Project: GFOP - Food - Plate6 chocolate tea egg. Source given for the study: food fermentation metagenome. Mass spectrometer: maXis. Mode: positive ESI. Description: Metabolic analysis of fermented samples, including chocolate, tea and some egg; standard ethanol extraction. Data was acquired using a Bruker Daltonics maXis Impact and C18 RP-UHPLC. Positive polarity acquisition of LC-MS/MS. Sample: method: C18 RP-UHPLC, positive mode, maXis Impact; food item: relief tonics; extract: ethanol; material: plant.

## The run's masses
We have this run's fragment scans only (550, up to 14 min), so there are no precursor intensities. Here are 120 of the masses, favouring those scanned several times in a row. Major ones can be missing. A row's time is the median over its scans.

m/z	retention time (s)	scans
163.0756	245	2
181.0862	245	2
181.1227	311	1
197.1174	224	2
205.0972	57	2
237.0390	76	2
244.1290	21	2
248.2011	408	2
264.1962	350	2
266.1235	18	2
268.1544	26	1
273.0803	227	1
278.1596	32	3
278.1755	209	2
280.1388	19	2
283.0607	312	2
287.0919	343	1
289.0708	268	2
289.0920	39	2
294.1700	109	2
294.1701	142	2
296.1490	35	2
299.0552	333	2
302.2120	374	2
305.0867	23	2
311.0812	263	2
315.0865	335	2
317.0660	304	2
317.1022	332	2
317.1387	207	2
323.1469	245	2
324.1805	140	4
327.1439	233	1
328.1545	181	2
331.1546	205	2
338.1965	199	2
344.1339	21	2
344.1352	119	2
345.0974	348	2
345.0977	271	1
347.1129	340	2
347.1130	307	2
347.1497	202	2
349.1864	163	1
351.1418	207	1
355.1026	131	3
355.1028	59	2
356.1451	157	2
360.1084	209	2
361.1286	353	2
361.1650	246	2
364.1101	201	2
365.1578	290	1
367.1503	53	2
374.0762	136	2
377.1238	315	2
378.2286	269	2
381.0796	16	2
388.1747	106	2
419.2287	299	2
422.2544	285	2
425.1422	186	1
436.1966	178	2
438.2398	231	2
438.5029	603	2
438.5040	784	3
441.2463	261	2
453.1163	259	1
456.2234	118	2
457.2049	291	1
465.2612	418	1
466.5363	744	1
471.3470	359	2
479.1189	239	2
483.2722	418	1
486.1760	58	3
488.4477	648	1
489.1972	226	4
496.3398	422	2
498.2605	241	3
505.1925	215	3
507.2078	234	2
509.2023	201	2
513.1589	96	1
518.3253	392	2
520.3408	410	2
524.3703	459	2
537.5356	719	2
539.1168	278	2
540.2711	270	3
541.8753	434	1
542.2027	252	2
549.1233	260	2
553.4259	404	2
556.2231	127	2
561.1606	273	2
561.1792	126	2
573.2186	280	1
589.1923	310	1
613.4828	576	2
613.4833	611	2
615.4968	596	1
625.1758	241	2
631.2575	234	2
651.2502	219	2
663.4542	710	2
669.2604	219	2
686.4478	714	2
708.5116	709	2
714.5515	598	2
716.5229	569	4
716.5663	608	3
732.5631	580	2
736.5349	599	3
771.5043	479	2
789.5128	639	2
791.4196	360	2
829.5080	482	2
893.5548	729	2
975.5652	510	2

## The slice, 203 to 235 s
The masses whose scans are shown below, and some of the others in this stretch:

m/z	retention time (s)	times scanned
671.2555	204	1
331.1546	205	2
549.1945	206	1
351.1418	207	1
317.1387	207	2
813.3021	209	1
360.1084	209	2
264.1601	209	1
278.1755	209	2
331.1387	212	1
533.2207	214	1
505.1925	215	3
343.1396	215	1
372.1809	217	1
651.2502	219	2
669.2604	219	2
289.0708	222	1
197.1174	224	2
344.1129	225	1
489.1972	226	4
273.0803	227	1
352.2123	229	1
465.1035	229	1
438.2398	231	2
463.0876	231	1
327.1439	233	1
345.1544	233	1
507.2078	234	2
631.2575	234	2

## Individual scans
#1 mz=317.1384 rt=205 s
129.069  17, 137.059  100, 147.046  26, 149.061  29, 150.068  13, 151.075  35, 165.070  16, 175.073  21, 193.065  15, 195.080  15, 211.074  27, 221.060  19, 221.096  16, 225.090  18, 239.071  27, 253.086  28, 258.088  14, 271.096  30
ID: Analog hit: a known compound | CC(=O)OC1CCC(C)C2(C)C(OC(C)=O)c3c(C)coc3C(=O)C12 | [M+H-H2O]+ | delta -14.0157 | -CH2. Ion formula C18H21O5+. The scaffold is a hypothesis.
Peaks: 271.096 C16H15O4+ (C2H6O lost) | 258.088 C15H14O4+• | 253.086 C16H13O3+ | 239.071 C15H11O3+ | 221.096 C16H13O+ | 221.060 C15H9O2+ | 195.080 C14H11O+ | 165.070 C13H9+ | 151.075 C9H11O2+ | 149.061 C9H9O2+ | 137.059 C8H9O2+

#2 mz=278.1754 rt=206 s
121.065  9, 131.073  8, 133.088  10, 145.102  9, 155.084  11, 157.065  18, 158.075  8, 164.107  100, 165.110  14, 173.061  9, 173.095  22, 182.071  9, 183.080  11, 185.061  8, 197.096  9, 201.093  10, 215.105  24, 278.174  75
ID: Low-mass fragments fit 164.107 C10H14NO+, 121.065 C8H9O+. Candidate ion formulas, none certain: C16H24NO3+ 0.27. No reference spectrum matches.

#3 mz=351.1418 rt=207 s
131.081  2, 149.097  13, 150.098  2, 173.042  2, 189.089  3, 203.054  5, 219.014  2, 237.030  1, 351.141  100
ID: Mass differences fit C6H10O5 to 189.089. Low-mass fragments fit 131.081 C5H11N2O2+. No confident formula. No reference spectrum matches.

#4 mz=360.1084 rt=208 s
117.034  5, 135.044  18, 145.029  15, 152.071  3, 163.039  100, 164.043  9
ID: Ion formula C18H18NO7+; adduct and structure open. Likely class: Carboxylic acids and derivatives.
Peaks: 163.039 C9H7O3+ | 145.029 C9H5O2+ | 135.044 C8H7O2+ | 117.034 C8H5O+

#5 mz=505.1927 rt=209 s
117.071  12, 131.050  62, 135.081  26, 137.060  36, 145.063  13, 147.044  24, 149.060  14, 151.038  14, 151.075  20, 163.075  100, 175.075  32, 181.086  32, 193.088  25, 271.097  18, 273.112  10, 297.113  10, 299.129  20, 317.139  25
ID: Tentative composition C22H33O13+.
Peaks: 273.112 C16H17O4+ | 271.097 C16H15O4+ | 181.086 C10H13O3+ | 175.075 C11H11O2+ | 163.075 C10H11O2+ | 151.075 C9H11O2+ | 151.038 C8H7O3+ | 149.060 C9H9O2+ | 147.044 C9H7O2+ | 137.060 C8H9O2+ | 135.081 C9H11O+ | 131.050 C9H7O+ | 117.071 C9H9+

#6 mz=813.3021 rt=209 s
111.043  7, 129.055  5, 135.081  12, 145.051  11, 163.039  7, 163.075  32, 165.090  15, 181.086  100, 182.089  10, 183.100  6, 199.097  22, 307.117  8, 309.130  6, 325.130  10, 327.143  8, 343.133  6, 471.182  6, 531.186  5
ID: Tentative composition C34H53O22+.
Peaks: 343.133 C23H19O3+ | 327.143 C16H23O7+ | 307.117 C16H19O6+ | 199.097 C10H15O4+ | 181.086 C10H13O3+ | 165.090 C10H13O2+ | 163.075 C10H11O2+ | 163.039 C9H7O3+ | 135.081 C9H11O+ | 129.055 C6H9O3+

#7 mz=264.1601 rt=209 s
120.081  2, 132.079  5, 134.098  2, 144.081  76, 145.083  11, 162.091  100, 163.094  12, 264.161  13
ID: Tentative composition C15H22NO3+.
Peaks: 264.161 precursor | 162.091 C10H12NO+ | 144.081 C10H10N+

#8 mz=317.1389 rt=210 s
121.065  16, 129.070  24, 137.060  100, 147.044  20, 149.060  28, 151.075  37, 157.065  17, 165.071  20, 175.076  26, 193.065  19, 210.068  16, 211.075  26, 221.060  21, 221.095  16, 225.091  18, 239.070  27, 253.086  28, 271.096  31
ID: Level 3: related to the [M+H-H2O]+ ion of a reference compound, CC(=O)OC1CCC(C)C2(C)C(OC(C)=O)c3c(C)coc3C(=O)C12, with -CH2 (-14.0157 Da). Ion formula C18H21O5+. The link is tentative.
Peaks: 271.096 C16H15O4+ (C2H6O lost) | 253.086 C16H13O3+ | 239.070 C15H11O3+ | 225.091 C15H13O2+ (C3H8O3 lost) | 221.060 C15H9O2+ | 211.075 C14H11O2+ | 210.068 C14H10O2+• | 175.076 C11H11O2+ | 165.071 C13H9+ | 157.065 C11H9O+ | 151.075 C9H11O2+ | 149.060 C9H9O2+ | 147.044 C9H7O2+ | 137.060 C8H9O2+ | 129.070 C10H9+

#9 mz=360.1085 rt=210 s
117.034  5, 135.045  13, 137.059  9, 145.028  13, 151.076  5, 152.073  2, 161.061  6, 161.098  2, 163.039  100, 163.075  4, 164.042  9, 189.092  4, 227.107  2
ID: Ion formula C18H18NO7+; adduct and structure open. Likely class: Carboxylic acids and derivatives.
Peaks: 189.092 C12H13O2+ | 163.039 C9H7O3+ | 151.076 C9H11O2+ | 145.028 C9H5O2+ | 137.059 C8H9O2+ | 135.045 C8H7O2+ | 117.034 C8H5O+

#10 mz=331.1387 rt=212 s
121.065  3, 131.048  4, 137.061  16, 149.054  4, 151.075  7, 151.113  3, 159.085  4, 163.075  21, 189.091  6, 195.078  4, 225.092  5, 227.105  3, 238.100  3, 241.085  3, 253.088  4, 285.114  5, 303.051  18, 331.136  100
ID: Mass differences fit C6H12O6 to 151.075. Low-mass fragments fit 121.065 C8H9O+. No confident formula. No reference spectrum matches.

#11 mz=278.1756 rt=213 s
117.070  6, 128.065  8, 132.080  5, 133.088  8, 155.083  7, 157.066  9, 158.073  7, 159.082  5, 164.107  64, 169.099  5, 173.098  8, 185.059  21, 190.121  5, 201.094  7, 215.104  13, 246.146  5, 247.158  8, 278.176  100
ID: Tentative composition C16H24NO3+.
Peaks: 278.176 precursor | 247.158 C15H21NO2+• | 164.107 C10H14NO+ | 158.073 C11H10O+• | 132.080 C9H10N+ | 117.070 C9H9+

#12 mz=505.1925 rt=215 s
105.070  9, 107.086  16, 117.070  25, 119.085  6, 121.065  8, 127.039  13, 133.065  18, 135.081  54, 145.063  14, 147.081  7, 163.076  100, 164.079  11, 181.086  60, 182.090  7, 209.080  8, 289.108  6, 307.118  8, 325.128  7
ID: Ion formula C22H33O13+; adduct and structure open.
Peaks: 325.128 C16H21O7+ | 307.118 C16H19O6+ | 209.080 C11H13O4+ | 181.086 C10H13O3+ | 163.076 C10H11O2+ | 147.081 C10H11O+ | 135.081 C9H11O+ | 133.065 C9H9O+ | 127.039 C6H7O3+ | 121.065 C8H9O+ | 119.085 C9H11+ | 117.070 C9H9+ | 107.086 C8H11+ | 105.070 C8H9+

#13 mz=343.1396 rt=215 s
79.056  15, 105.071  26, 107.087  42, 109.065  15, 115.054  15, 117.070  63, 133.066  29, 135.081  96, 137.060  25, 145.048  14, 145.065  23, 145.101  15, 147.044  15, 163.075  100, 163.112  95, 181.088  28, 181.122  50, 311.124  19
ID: Tentative composition C16H23O8+.
Peaks: 181.122 C11H17O2+ | 163.112 C11H15O+ | 163.075 C10H11O2+ | 147.044 C9H7O2+ | 145.101 C11H13+ | 145.065 C10H9O+ | 137.060 C8H9O2+ | 135.081 C9H11O+ | 117.070 C9H9+ | 115.054 C9H7+ | 109.065 C7H9O+

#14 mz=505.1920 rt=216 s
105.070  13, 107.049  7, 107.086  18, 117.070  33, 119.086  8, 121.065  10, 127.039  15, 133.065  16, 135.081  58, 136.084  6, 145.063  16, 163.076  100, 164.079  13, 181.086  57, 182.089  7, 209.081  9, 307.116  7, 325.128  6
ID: Ion formula C22H33O13+; adduct and structure open.
Peaks: 325.128 C16H21O7+ | 209.081 C11H13O4+ | 181.086 C10H13O3+ | 163.076 C10H11O2+ | 135.081 C9H11O+ | 133.065 C9H9O+ | 127.039 C6H7O3+ | 121.065 C8H9O+ | 119.086 C9H11+ | 117.070 C9H9+ | 107.086 C8H11+ | 107.049 C7H7O+ | 105.070 C8H9+

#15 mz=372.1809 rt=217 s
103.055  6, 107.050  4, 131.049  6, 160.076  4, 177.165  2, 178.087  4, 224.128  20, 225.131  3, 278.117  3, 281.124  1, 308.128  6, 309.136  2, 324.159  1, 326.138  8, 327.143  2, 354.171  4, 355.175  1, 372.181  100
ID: Likely formula C21H25NO5 ([M+H]+, ion C21H26NO5+).
Peaks: 372.181 precursor | 354.171 C21H24NO4+ (H2O lost) | 326.138 C19H20NO4+ (C2H6O lost) | 308.128 C19H18NO3+ | 278.117 C18H16NO2+ | 224.128 C12H18NO3+ | 178.087 C10H12NO2+ | 177.165 C13H21+ | 160.076 C10H10NO+ | 131.049 C9H7O+ | 107.050 C7H7O+ | 103.055 C8H7+

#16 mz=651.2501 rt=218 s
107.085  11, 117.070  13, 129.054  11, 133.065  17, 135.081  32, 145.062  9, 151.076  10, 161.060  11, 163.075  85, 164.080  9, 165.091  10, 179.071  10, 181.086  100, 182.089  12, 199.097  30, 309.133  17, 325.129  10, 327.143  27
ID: Ion formula C28H43O17+; adduct and structure open.
Peaks: 325.129 C16H21O7+ | 309.133 C16H21O6+ | 199.097 C10H15O4+ | 181.086 C10H13O3+ | 179.071 C10H11O3+ | 165.091 C10H13O2+ | 163.075 C10H11O2+ | 161.060 C10H9O2+ | 151.076 C9H11O2+ | 135.081 C9H11O+ | 133.065 C9H9O+ | 129.054 C6H9O3+ | 117.070 C9H9+ | 107.085 C8H11+

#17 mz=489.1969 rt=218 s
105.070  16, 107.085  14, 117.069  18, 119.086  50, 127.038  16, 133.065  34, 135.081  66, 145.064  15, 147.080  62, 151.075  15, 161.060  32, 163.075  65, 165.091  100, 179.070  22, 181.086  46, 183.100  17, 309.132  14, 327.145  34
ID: Ion formula C22H33O12+; adduct and structure open.
Peaks: 327.145 C16H23O7+ | 181.086 C10H13O3+ | 179.070 C10H11O3+ | 165.091 C10H13O2+ | 163.075 C10H11O2+ | 161.060 C10H9O2+ | 151.075 C9H11O2+ | 147.080 C10H11O+ | 145.064 C10H9O+ | 135.081 C9H11O+ | 133.065 C9H9O+ | 119.086 C9H11+ | 107.085 C8H11+ | 105.070 C8H9+

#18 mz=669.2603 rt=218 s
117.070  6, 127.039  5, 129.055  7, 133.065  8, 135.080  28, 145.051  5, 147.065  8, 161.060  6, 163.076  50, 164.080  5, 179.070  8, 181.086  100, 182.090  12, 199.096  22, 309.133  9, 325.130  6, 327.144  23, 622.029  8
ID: Likely formula C28H44O18 ([M+H]+, ion C28H45O18+).
Peaks: 327.144 C16H23O7+ | 309.133 C16H21O6+ | 199.096 C10H15O4+ | 181.086 C10H13O3+ | 179.070 C10H11O3+ | 163.076 C10H11O2+ | 161.060 C10H9O2+ | 147.065 C6H11O4+ | 135.080 C9H11O+ | 133.065 C9H9O+ | 129.055 C6H9O3+ | 127.039 C6H7O3+ | 117.070 C9H9+

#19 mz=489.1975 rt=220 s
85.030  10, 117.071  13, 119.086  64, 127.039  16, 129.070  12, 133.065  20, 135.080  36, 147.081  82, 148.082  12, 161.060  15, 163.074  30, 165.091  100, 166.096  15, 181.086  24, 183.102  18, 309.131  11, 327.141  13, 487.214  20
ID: Ion formula C22H33O12+; adduct and structure open.
Peaks: 183.102 C10H15O3+ | 181.086 C10H13O3+ | 165.091 C10H13O2+ | 161.060 C10H9O2+ | 147.081 C10H11O+ | 135.080 C9H11O+ | 133.065 C9H9O+ | 129.070 C10H9+ | 127.039 C6H7O3+ | 119.086 C9H11+ | 117.071 C9H9+

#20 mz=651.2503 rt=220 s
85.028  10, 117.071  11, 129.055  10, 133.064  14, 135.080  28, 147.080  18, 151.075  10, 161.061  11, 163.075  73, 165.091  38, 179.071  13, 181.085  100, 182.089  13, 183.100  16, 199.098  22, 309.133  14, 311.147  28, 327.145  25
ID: Comes out with scan 18, and the two masses fit one molecule, C28H44O18, as [M+H]+ there and [M+H-H2O]+ here. That would make the ion C28H43O17+.
Peaks: 327.145 C16H23O7+ | 309.133 C16H21O6+ | 181.085 C10H13O3+ | 179.071 C10H11O3+ | 165.091 C10H13O2+ | 163.075 C10H11O2+ | 151.075 C9H11O2+ | 147.080 C10H11O+ | 135.080 C9H11O+ | 129.055 C6H9O3+ | 85.028 C4H5O2+

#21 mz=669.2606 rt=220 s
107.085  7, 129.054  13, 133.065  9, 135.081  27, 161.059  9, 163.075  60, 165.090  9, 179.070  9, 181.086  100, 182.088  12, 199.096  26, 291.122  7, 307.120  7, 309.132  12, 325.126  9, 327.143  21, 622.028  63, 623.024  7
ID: Likely formula C28H44O18 ([M+H]+, ion C28H45O18+).
Peaks: 327.143 C16H23O7+ | 199.096 C10H15O4+ | 181.086 C10H13O3+ | 179.070 C10H11O3+ | 165.090 C10H13O2+ | 163.075 C10H11O2+ | 135.081 C9H11O+ | 133.065 C9H9O+ | 107.085 C8H11+

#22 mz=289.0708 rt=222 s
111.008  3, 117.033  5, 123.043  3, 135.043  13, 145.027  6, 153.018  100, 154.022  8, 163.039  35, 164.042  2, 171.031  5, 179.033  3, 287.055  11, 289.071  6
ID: Ion formula C15H13O6+; adduct and structure open. Likely class: Flavonoids. A better scan would help confirm this.
Peaks: 289.071 precursor | 163.039 C9H7O3+ | 153.018 C7H5O4+ | 135.043 C8H7O2+ | 117.033 C8H5O+

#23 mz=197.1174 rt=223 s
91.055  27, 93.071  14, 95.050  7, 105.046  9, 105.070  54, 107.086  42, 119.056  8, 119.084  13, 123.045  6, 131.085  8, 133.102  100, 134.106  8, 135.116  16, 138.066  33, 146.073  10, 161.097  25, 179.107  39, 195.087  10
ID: Loliolide, C11H16O3, [M+H]+, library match (level 2). SMILES CC1(C)CC(O)CC2(C)OC(=O)C=C12 Isomers are not excluded. Class: Organoheterocyclic compounds > Benzofurans.
Peaks: 179.107 C11H15O2+ (H2O lost) | 161.097 C11H13O+ (2 H2O lost) | 146.073 C10H10O+• | 135.116 C10H15+ (CH2O3 lost) | 133.102 C10H13+ (CH2O2 + H2O lost) | 123.045 C7H7O2+ (C4H10O lost) | 107.086 C8H11+ (C3H6O3 lost) | 105.070 C8H9+ (C3H8O3 lost) | 95.050 C6H7O+ | 91.055 C7H7+

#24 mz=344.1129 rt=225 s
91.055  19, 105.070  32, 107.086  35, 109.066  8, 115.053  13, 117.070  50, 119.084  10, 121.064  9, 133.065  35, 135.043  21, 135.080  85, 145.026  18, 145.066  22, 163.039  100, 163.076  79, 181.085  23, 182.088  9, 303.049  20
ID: Tentative composition C18H18NO6+.
Peaks: 181.085 C10H13O3+ | 163.076 C10H11O2+ | 163.039 C9H7O3+ | 135.080 C9H11O+ | 135.043 C8H7O2+ | 133.065 C9H9O+ | 121.064 C8H9O+ | 117.070 C9H9+ | 107.086 C8H11+ | 105.070 C8H9+ | 91.055 C7H7+

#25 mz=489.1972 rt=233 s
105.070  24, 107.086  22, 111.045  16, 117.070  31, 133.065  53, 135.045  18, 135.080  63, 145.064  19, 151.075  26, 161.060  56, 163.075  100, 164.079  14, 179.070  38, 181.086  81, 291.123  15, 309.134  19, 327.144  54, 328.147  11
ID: Ion formula C22H33O12+; adduct and structure open.
Peaks: 327.144 C16H23O7+ | 309.134 C16H21O6+ | 291.123 C16H19O5+ | 181.086 C10H13O3+ | 179.070 C10H11O3+ | 163.075 C10H11O2+ | 161.060 C10H9O2+ | 151.075 C9H11O2+ | 145.064 C10H9O+ | 135.080 C9H11O+ | 135.045 C8H7O2+ | 133.065 C9H9O+ | 117.070 C9H9+ | 111.045 C6H7O2+ | 107.086 C8H11+ | 105.070 C8H9+

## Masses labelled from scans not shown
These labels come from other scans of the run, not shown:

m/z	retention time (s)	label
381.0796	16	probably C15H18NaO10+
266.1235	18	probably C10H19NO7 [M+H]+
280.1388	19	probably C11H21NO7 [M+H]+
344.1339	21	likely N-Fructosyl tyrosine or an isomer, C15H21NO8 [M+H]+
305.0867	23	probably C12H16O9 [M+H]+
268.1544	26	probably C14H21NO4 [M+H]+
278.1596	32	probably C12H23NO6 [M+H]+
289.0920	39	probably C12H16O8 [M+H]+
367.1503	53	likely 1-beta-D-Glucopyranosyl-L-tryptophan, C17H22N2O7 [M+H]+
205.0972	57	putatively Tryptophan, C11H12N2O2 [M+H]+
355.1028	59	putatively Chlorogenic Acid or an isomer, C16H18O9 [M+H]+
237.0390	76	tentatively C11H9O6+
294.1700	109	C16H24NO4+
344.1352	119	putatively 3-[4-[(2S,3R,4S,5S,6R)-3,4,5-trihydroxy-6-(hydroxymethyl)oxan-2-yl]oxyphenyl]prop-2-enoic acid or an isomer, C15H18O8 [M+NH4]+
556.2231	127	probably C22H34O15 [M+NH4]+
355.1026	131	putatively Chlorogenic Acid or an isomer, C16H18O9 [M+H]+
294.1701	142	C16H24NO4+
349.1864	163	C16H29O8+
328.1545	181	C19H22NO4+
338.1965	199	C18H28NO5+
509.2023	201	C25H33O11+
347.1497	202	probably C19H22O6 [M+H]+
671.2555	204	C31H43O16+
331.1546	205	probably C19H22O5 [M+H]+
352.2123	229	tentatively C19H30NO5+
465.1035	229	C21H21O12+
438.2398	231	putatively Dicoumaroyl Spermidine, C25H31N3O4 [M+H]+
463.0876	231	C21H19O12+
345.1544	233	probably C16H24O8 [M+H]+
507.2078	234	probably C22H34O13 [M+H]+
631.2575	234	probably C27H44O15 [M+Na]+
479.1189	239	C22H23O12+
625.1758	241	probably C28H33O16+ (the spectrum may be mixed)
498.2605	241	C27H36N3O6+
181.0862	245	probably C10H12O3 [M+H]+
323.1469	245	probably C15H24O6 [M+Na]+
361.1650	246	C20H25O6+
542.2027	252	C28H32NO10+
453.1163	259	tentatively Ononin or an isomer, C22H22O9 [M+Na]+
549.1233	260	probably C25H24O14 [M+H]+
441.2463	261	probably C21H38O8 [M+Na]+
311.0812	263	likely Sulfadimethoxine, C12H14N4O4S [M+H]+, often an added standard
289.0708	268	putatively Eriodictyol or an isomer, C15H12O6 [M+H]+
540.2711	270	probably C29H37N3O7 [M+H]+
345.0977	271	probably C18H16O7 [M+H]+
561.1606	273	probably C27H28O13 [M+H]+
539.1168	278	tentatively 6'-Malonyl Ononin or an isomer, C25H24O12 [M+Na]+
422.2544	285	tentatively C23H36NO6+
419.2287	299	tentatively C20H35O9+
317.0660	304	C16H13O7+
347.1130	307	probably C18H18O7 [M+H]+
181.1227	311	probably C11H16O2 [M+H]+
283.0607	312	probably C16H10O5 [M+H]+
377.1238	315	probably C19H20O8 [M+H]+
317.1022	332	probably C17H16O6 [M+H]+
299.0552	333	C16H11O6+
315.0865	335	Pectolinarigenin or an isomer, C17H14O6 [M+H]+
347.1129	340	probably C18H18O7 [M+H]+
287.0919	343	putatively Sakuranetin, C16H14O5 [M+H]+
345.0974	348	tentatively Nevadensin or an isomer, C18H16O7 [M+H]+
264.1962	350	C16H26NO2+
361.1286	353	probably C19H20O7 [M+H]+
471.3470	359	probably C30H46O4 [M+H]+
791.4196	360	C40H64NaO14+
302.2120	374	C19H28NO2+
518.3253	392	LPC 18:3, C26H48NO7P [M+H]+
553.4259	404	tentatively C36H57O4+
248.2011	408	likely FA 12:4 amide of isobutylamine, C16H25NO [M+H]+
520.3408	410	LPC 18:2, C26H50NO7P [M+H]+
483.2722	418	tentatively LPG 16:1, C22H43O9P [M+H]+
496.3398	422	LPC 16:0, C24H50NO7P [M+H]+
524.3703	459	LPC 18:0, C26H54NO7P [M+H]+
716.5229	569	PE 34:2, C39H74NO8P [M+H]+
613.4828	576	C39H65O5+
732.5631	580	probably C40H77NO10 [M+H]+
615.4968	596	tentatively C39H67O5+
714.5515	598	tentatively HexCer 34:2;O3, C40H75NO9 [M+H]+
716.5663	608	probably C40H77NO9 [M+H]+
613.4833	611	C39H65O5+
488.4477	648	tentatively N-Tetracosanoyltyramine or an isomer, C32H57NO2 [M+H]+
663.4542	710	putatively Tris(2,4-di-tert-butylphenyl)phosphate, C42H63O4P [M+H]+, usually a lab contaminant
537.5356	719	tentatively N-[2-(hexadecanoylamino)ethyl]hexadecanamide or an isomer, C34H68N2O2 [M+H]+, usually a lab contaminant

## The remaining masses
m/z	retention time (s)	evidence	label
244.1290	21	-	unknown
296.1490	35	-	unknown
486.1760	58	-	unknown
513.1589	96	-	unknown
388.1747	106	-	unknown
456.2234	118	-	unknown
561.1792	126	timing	probably [M+Na]+ of the molecule that gives 556.2231 (C22H34O15)
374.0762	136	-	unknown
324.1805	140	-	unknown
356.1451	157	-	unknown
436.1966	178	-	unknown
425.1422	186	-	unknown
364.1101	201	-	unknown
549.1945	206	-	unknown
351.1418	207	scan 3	unknown
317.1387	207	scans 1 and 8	C18H21O5+
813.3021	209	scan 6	tentatively C34H53O22+
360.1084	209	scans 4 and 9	C18H18NO7+
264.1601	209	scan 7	tentatively C15H22NO3+
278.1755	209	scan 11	tentatively C16H24NO3+
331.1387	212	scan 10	unknown
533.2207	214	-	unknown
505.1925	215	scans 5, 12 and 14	tentatively C22H33O13+
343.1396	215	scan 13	tentatively C16H23O8+
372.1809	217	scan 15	probably C21H25NO5 [M+H]+
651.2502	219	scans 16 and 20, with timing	probably [M+H-H2O]+ of the molecule that gives 669.2604 (C28H44O18)
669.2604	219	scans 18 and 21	probably C28H44O18 [M+H]+
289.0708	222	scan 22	probably C15H13O6+
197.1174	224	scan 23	putatively Loliolide, C11H16O3 [M+H]+
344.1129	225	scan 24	tentatively C18H18NO6+
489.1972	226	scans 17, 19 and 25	C22H33O12+
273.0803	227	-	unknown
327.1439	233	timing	probably [M+H-H2O]+ of the molecule that gives 345.1544 (C16H24O8)
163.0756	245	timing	probably [M+H-H2O]+ of the molecule that gives 181.0862 (C10H12O3)
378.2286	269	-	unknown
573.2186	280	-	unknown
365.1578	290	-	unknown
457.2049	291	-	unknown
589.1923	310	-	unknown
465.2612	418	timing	probably [M+H-H2O]+ of the molecule that gives 483.2722 (tentatively LPG 16:1)
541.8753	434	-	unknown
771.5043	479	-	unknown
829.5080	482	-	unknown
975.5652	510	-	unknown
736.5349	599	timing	probably [M+Na]+ of the molecule that gives 714.5515 (tentatively HexCer 34:2;O3)
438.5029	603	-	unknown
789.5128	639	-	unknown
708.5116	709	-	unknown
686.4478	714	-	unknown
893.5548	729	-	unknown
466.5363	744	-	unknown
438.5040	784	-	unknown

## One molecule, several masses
- At 127 s, 2 masses probably come from one molecule, C22H34O15: 556.2231 [M+NH4]+ and 561.1792 [M+Na]+.
- At 219 s, 2 masses probably come from one molecule, C28H44O18: 669.2604 [M+H]+ and 651.2502 [M+H-H2O]+.
- At 233 s, 2 masses probably come from one molecule, C16H24O8: 345.1544 [M+H]+ and 327.1439 [M+H-H2O]+.
- At 245 s, 2 masses probably come from one molecule, C10H12O3: 181.0862 [M+H]+ and 163.0756 [M+H-H2O]+.
- At 418 s, 2 masses probably come from one molecule, tentatively LPG 16:1 (C22H43O9P): 483.2722 [M+H]+ and 465.2612 [M+H-H2O]+.
- At 598 s, 2 masses probably come from one molecule, tentatively HexCer 34:2;O3 (C40H75NO9): 714.5515 [M+H]+ and 736.5349 [M+Na]+.